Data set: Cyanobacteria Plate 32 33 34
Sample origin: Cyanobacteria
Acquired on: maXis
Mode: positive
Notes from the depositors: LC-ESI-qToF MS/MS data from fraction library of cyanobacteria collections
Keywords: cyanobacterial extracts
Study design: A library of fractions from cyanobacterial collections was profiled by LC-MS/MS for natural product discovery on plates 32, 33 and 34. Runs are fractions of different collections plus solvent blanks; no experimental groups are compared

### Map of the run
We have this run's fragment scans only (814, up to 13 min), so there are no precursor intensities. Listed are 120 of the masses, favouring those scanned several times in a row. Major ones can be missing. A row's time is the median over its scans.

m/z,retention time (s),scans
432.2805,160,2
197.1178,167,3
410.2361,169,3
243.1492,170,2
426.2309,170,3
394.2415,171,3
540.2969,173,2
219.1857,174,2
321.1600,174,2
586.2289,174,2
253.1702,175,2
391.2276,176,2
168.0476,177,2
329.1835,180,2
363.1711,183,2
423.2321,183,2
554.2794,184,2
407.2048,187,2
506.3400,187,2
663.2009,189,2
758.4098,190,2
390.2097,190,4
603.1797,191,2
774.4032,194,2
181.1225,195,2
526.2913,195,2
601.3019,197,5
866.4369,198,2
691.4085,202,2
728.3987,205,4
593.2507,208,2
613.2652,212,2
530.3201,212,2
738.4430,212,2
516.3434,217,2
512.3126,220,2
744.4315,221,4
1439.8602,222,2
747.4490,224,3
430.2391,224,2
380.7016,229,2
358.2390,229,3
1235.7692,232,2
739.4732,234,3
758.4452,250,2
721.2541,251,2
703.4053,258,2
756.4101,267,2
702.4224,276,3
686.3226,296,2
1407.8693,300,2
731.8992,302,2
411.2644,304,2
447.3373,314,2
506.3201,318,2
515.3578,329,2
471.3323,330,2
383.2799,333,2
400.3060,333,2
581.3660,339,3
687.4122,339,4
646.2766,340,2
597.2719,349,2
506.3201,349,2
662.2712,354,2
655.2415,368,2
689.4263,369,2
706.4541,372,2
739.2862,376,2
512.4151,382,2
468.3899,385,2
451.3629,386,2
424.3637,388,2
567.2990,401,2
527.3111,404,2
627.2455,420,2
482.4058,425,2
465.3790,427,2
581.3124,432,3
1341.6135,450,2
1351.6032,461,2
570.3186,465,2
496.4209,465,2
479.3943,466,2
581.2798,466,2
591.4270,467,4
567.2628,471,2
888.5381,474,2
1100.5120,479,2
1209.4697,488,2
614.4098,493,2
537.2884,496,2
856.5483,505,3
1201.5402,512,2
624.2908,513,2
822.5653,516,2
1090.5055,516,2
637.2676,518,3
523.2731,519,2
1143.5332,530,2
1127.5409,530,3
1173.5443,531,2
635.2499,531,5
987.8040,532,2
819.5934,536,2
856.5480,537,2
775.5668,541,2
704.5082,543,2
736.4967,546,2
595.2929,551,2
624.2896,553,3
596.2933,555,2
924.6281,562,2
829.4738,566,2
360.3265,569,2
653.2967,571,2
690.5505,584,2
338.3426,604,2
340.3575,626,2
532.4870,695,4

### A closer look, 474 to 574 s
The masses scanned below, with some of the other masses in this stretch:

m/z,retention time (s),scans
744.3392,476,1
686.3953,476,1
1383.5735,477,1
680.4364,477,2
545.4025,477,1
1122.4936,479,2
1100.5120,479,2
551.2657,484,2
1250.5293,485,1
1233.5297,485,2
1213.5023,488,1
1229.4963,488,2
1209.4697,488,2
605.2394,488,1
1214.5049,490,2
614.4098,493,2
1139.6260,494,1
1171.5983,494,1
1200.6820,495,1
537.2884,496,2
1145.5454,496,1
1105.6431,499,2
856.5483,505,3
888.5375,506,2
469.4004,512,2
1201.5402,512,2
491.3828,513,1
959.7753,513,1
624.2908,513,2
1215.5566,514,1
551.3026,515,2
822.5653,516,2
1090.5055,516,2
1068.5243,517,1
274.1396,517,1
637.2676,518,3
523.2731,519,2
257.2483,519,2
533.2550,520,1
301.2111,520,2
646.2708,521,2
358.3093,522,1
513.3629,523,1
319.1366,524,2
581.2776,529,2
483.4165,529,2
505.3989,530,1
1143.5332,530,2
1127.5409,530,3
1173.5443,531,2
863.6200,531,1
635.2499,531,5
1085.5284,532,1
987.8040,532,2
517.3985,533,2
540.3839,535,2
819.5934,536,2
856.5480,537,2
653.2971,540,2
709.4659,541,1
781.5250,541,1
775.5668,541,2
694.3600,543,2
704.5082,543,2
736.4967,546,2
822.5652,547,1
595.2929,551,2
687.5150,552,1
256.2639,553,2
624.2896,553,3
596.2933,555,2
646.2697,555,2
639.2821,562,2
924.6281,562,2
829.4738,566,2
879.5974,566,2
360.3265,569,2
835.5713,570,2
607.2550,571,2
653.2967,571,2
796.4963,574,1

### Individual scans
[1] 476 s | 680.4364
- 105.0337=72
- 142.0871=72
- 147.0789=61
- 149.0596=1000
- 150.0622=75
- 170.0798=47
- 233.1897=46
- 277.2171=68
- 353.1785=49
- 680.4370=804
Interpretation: Peaks explained: 353.1785 C15H29O9+, 277.2171 C18H29O2+, 149.0596 C9H9O2+, 105.0337 C7H5O+. Tentatively CCCCCCCCc1ccc(OCCOCCOCCOCCOCCOCCOCCOCCOC(=O)c2ccccc2)cc1 (C37H58O10, [M+NH4]+). (p = 0.65).
Ranked candidates for C37H58O10 [M+NH4]+: CCCCCCCCc1ccc(OCCOCCOCCOCCOCCOCCOCCOCCOC(=O)c2ccccc2)cc1 (0.65) | not listed (0.35)

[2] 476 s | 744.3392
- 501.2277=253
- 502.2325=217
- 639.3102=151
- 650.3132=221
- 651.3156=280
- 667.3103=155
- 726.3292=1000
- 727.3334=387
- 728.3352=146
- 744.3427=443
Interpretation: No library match. Candidate ion formulas, none certain: C40H49F3NO9+ 0.80. Top candidate: [M+H]+ of C40H48F3NO9. Neutral losses: H2O to 726.3292.

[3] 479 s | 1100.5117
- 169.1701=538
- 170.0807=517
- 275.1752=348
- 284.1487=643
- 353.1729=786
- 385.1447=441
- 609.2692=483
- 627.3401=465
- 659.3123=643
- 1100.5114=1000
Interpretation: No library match. No formula scored well. By mass alone: 169.1701 C10H21N2+.

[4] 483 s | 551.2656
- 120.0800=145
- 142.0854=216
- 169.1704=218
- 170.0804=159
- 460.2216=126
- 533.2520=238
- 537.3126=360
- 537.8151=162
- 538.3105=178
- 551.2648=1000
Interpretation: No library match. No formula scored well. Neutral losses: H2O to 533.2520. By mass alone: 169.1704 C10H21N2+, 120.0800 C8H10N+.

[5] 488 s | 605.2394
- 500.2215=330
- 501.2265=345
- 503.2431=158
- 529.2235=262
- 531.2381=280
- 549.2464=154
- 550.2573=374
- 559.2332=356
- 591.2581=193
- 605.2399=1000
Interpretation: Ion C35H33N4O6+, likely [M+H]+ of C35H32N4O6; structure open. (p = 0.77) Class: Tetrapyrroles and derivatives. A better scan would help confirm this.

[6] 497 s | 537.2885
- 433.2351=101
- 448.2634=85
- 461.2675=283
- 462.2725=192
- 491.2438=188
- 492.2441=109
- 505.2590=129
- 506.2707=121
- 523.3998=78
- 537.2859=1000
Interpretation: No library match. No formula scored well. Neutral losses: CH4O to 505.2590, C2H6O to 491.2438.

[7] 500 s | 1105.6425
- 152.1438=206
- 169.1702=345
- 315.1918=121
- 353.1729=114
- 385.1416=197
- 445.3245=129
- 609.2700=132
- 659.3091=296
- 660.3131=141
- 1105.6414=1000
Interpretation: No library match. No formula scored well. By mass alone: 169.1702 C10H21N2+, 152.1438 C10H18N+.

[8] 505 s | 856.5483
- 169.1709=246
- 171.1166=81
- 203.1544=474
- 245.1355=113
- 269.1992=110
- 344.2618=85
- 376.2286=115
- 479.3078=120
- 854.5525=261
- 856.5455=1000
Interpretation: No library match. No formula scored well. By mass alone: 171.1166 C13H15+, 169.1709 C10H21N2+.

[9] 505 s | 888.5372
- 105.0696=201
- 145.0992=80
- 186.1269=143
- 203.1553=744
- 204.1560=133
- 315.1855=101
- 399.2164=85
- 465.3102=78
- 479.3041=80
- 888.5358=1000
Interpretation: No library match. No formula scored well. By mass alone: 105.0696 C8H9+.

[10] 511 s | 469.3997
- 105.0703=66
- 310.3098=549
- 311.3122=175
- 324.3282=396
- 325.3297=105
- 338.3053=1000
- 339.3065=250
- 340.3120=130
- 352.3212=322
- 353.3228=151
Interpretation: Peaks explained: 352.3212 C22H42NO2+, 338.3053 C21H40NO2+, 324.3282 C21H42NO+, 310.3098 C20H40NO+. Ion C27H53N2O4+, likely [M+H]+ of C27H52N2O4; structure open. (p = 0.97) Class: Carboxylic acids and derivatives.

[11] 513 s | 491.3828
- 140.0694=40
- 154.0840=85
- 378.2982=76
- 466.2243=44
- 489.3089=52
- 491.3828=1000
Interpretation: Appears at about the same time as scan 10, and the two masses fit one molecule, C27H52N2O4, as [M+H]+ there and [M+Na]+ here. That would make the ion C27H52N2NaO4+.

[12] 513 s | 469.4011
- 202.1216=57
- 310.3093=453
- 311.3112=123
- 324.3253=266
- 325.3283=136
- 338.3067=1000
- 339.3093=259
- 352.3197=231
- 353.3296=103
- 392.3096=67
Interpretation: Fragment formulas: 338.3067 C21H40NO2+, 310.3093 C20H40NO+. Ion C27H53N2O4+, likely [M+H]+ of C27H52N2O4; structure open. (p = 0.96) Class: Carboxylic acids and derivatives.

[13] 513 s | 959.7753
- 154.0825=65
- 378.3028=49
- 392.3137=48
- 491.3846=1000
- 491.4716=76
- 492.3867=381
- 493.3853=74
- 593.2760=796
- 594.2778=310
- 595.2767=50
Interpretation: Elutes with scan 10, and the two masses fit one molecule, C27H52N2O4, as [M+H]+ there and [2M+Na]+ here. The ion is then C54H104N4NaO8+.

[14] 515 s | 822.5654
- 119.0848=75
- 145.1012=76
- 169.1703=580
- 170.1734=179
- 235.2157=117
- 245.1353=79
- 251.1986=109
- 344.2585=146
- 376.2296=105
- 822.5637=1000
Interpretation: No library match. No formula scored well. By mass alone: 169.1703 C10H21N2+, 145.1012 C11H13+, 119.0848 C9H11+.

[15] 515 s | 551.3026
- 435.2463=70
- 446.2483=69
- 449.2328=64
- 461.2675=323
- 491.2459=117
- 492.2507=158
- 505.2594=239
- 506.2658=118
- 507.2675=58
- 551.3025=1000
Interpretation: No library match. No formula scored well. Neutral losses: C2H6O to 505.2594.

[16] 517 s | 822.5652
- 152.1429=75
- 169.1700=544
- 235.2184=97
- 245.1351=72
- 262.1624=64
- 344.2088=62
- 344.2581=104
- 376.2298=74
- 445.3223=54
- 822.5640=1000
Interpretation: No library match. No formula scored well. By mass alone: 169.1700 C10H21N2+, 152.1429 C10H18N+.

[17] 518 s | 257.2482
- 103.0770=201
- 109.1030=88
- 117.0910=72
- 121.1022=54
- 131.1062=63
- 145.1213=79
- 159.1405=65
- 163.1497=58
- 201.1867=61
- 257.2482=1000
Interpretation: Fragment formulas: 145.1213 C8H17O2+, 131.1062 C7H15O2+, 117.0910 C6H13O2+. Ion C16H33O2+, likely [M+H]+ of C16H32O2; structure open.

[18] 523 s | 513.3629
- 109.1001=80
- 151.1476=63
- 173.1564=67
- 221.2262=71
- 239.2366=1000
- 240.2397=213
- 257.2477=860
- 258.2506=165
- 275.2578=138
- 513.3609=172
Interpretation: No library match. No formula scored well. By mass alone: 151.1476 C11H19+.

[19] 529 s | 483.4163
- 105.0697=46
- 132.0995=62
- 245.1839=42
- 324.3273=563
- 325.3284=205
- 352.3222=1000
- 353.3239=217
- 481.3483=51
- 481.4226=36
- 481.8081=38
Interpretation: Assigned ions: 352.3222 C22H42NO2+, 324.3273 C21H42NO+, 105.0697 C8H9+. Ion C28H55N2O4+, likely [M+H]+ of C28H54N2O4; structure open. (p = 0.95) Class: Carboxylic acids and derivatives.

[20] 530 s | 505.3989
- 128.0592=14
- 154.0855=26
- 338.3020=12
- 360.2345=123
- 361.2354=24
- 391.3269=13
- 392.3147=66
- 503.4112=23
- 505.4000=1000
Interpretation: Appears at about the same time as scan 19, and together they fit one molecule, C28H54N2O4, as [M+H]+ there and [M+Na]+ here. The ion is then C28H54N2NaO4+.

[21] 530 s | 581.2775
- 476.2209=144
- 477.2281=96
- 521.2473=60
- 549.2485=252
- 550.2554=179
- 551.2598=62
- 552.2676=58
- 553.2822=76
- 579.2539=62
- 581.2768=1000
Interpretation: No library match. No formula scored well. Neutral losses: CO to 553.2822, CH4O to 549.2485.

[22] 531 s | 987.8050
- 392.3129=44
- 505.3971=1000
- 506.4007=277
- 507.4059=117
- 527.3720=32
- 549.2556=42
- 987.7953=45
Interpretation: Elutes with scan 19, and together they fit one molecule, C28H54N2O4, as [M+H]+ there and [2M+Na]+ here. So this ion is probably C56H108N4NaO8+.

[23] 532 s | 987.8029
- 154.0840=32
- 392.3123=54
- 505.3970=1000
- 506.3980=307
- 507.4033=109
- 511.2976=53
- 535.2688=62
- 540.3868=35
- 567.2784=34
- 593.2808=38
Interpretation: Comes out with scan 19, and together they fit one molecule, C28H54N2O4, as [M+H]+ there and [2M+Na]+ here. The ion is then C56H108N4NaO8+.

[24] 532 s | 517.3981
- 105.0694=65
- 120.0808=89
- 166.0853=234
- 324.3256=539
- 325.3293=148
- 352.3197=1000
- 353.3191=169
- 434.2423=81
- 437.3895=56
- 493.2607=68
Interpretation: Fragments: 353.3191 C26H41+, 352.3197 C22H42NO2+, 324.3256 C21H42NO+, 166.0853 C9H12NO2+. Ion C31H53N2O4+, likely [M+H]+ of C31H52N2O4; structure open. (p = 0.92).
Ranked candidates for C31H52N2O4 [M+H]+: CCCCCCCCCCCCCCCC(=O)NC(C(=O)NC(Cc1ccccc1)C(=O)O)C(C)CC (in silico) (0.07) | CCCCCCCCCCCCCCCC(=O)NC(CC(C)C)C(=O)NC(Cc1ccccc1)C(=O)O (in silico) (0.03) | not listed (0.90)

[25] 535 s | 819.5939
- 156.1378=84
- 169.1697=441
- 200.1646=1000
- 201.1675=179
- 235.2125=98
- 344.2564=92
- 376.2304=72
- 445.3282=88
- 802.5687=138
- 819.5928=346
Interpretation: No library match. No formula scored well. Neutral losses: NH3 to 802.5687. By mass alone: 169.1697 C10H21N2+.

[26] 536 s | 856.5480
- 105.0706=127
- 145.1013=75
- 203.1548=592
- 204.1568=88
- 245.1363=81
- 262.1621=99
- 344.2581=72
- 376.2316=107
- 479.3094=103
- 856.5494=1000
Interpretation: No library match. No formula scored well. By mass alone: 145.1013 C11H13+, 105.0706 C8H9+.

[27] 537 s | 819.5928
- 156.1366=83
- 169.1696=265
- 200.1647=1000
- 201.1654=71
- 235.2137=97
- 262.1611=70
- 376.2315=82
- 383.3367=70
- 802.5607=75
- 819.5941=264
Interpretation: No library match. No formula scored well. By mass alone: 169.1696 C10H21N2+.

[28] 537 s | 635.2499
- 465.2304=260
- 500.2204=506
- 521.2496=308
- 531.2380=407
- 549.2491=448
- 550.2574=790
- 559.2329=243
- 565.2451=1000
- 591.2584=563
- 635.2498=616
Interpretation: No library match. No formula scored well. Neutral losses: CO2 to 591.2584, C3H2O3 to 549.2491.

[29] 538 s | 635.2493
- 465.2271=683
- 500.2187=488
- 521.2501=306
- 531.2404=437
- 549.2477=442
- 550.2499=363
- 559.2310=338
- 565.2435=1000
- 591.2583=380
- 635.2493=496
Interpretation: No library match. No formula scored well. Neutral losses: CO2 to 591.2583, C3H2O3 to 549.2477.

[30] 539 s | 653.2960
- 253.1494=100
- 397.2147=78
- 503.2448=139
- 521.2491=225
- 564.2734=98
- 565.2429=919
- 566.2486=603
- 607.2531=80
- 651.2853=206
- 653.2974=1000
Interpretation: Tentative composition C37H41N4O7+. A better scan would help confirm this. (p = 0.67)

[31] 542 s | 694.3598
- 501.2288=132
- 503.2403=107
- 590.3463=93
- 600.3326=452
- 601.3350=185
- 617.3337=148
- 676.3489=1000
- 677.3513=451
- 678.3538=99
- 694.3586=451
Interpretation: Assigned product ions: 676.3489 C40H46N5O5+, 503.2403 C31H35O6+. Ion C40H48N5O6+, likely [M+H]+ of C40H47N5O6; structure open. (p = 0.83) Class: Tetrapyrroles and derivatives.

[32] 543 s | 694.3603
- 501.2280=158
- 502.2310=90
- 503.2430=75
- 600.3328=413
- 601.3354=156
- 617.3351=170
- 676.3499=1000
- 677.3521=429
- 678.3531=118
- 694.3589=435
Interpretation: Fragments: 676.3499 C40H46N5O5+, 502.2310 C29H32N3O5+. Ion C40H48N5O6+, likely [M+H]+ of C40H47N5O6; structure open. (p = 0.83) Class: Tetrapyrroles and derivatives.

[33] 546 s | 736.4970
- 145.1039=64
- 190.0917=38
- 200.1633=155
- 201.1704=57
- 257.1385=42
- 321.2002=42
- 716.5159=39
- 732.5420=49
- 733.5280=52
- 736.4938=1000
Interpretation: Tentative composition C41H71NO8P+. A better scan would help confirm this.

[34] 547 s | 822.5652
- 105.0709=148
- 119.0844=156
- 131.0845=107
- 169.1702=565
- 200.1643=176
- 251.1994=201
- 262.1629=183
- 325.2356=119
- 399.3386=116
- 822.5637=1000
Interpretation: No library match. No formula scored well. By mass alone: 169.1702 C10H21N2+, 105.0709 C8H9+.

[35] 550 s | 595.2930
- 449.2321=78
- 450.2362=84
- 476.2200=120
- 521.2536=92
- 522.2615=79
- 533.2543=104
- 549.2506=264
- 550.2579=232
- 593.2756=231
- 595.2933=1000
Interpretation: Peaks explained: 549.2506 C33H33N4O4+, 533.2543 C33H33N4O3+, 521.2536 C32H33N4O3+. Ion C35H39N4O5+, likely [M+H]+ of C35H38N4O5; structure open. (p = 0.81) Class: Tetrapyrroles and derivatives.

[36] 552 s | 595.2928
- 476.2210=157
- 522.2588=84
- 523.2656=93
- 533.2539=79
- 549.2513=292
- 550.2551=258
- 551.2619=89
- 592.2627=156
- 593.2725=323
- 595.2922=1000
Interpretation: Fragments: 551.2619 C33H35N4O4+, 549.2513 C33H33N4O4+, 533.2539 C33H33N4O3+. Ion C35H39N4O5+, likely [M+H]+ of C35H38N4O5; structure open. (p = 0.81) Class: Tetrapyrroles and derivatives.

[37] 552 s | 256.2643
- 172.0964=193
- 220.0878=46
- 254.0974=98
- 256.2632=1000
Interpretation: Tentative composition C16H34NO+.

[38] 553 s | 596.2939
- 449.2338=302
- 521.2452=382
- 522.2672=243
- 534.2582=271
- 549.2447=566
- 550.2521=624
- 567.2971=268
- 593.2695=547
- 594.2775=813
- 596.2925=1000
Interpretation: Tentative composition C35H39N4O5+. The selected precursor is its M+1 isotope peak.

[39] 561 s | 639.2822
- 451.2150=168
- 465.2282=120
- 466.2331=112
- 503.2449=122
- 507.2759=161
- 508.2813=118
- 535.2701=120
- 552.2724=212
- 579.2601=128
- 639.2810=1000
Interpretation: Fragments: 579.2601 C34H35N4O5+, 508.2813 C34H38NO3+, 466.2331 C26H32N3O5+. Tentative composition C36H39N4O7+. (p = 0.51)

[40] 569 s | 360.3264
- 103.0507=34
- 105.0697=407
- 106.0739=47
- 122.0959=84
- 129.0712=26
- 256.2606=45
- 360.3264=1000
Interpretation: Fragment formulas: 122.0959 C8H12N+, 105.0697 C8H9+. Likely C16 0 N-Acyl 2-phenylethylamine, CCCCCCCCCCCCCCCC(=O)NCCc1ccccc1 or a close isomer (C24H41NO, [M+H]+). (p = 0.80)

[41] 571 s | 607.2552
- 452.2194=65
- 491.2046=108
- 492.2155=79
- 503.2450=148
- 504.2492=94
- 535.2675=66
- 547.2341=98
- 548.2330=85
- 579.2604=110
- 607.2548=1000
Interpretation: Peaks explained: 579.2604 C34H35N4O5+, 547.2341 C33H31N4O4+, 535.2675 C33H35N4O3+. Tentative composition C35H35N4O6+. (p = 0.57)

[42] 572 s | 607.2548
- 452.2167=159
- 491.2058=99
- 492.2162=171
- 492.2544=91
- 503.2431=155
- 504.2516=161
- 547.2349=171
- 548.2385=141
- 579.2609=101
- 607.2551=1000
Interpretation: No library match. No formula scored well. Neutral losses: CO to 579.2609, C2H4O2 to 547.2349.

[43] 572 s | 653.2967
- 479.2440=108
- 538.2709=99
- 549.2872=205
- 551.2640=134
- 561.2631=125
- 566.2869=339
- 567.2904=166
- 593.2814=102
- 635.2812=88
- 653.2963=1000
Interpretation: Assigned product ions: 551.2640 C33H35N4O4+, 538.2709 C33H36N3O4+. Tentative composition C37H41N4O7+. (p = 0.57)

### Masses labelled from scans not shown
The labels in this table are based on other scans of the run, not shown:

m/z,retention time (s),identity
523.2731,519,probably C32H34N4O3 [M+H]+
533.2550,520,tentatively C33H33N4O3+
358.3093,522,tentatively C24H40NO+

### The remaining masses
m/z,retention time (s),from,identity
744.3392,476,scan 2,unassigned
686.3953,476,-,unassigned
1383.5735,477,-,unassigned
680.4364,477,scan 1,"tentatively CCCCCCCCc1ccc(OCCOCCOCCOCCOCCOCCOCCOCCOC(=O)c2ccccc2)cc1, C37H58O10 [M+NH4]+, usually a lab contaminant"
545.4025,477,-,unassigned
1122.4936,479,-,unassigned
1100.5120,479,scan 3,unassigned
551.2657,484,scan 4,unassigned
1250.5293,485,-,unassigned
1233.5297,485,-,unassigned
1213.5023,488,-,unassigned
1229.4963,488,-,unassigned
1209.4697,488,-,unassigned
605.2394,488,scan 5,probably C35H32N4O6 [M+H]+
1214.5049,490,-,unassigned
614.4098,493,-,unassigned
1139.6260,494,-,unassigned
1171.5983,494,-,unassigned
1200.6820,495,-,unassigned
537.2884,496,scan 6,unassigned
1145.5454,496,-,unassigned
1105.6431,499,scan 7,unassigned
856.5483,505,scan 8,unassigned
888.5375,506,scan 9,unassigned
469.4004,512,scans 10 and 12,probably C27H52N2O4 [M+H]+
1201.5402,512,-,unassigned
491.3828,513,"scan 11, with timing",probably [M+Na]+ of the molecule that gives 469.4004 (C27H52N2O4)
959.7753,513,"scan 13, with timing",probably [2M+Na]+ of the molecule that gives 469.4004 (C27H52N2O4)
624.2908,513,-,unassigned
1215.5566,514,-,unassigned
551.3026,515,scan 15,unassigned
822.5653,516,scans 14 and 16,unassigned
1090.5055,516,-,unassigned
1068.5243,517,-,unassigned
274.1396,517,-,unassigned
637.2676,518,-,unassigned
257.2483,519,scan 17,probably C16H32O2 [M+H]+
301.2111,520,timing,probably [M+2Na-H]+ of the molecule that gives 257.2483 (C16H32O2)
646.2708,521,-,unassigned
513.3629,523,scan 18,unassigned
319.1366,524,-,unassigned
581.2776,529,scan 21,unassigned
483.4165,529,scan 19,probably C28H54N2O4 [M+H]+
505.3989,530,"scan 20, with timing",probably [M+Na]+ of the molecule that gives 483.4165 (C28H54N2O4)
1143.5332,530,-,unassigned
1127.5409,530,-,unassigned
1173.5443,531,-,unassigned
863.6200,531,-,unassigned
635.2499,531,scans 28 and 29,unassigned
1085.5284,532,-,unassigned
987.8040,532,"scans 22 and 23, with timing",probably [2M+Na]+ of the molecule that gives 483.4165 (C28H54N2O4)
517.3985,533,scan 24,probably C31H52N2O4 [M+H]+
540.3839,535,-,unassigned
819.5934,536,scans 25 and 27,unassigned
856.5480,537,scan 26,unassigned
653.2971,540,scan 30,tentatively C37H41N4O7+
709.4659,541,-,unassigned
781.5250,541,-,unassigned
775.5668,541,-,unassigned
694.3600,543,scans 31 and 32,probably C40H47N5O6 [M+H]+
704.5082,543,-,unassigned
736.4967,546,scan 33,tentatively C41H71NO8P+
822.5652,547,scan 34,unassigned
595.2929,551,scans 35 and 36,probably C35H38N4O5 [M+H]+
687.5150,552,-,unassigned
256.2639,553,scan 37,tentatively C16H34NO+
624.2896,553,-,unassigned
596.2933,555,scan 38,perhaps an isotope peak of C35H39N4O5+
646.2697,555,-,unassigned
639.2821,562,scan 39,tentatively C36H39N4O7+
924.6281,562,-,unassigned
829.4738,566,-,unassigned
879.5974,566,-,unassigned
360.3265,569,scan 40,"likely C16 0 N-Acyl 2-phenylethylamine or an isomer, C24H41NO [M+H]+"
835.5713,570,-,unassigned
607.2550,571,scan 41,tentatively C35H35N4O6+
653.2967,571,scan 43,tentatively C37H41N4O7+
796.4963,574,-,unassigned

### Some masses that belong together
- At 512 s, 3 masses probably come from one molecule, C27H52N2O4: 469.4004 [M+H]+, 491.3828 [M+Na]+ and 959.7753 [2M+Na]+.
- At 519 s, 2 masses probably come from one molecule, C16H32O2: 257.2483 [M+H]+ and 301.2111 [M+2Na-H]+.
- At 529 s, 3 masses probably come from one molecule, C28H54N2O4: 483.4165 [M+H]+, 505.3989 [M+Na]+ and 987.8040 [2M+Na]+.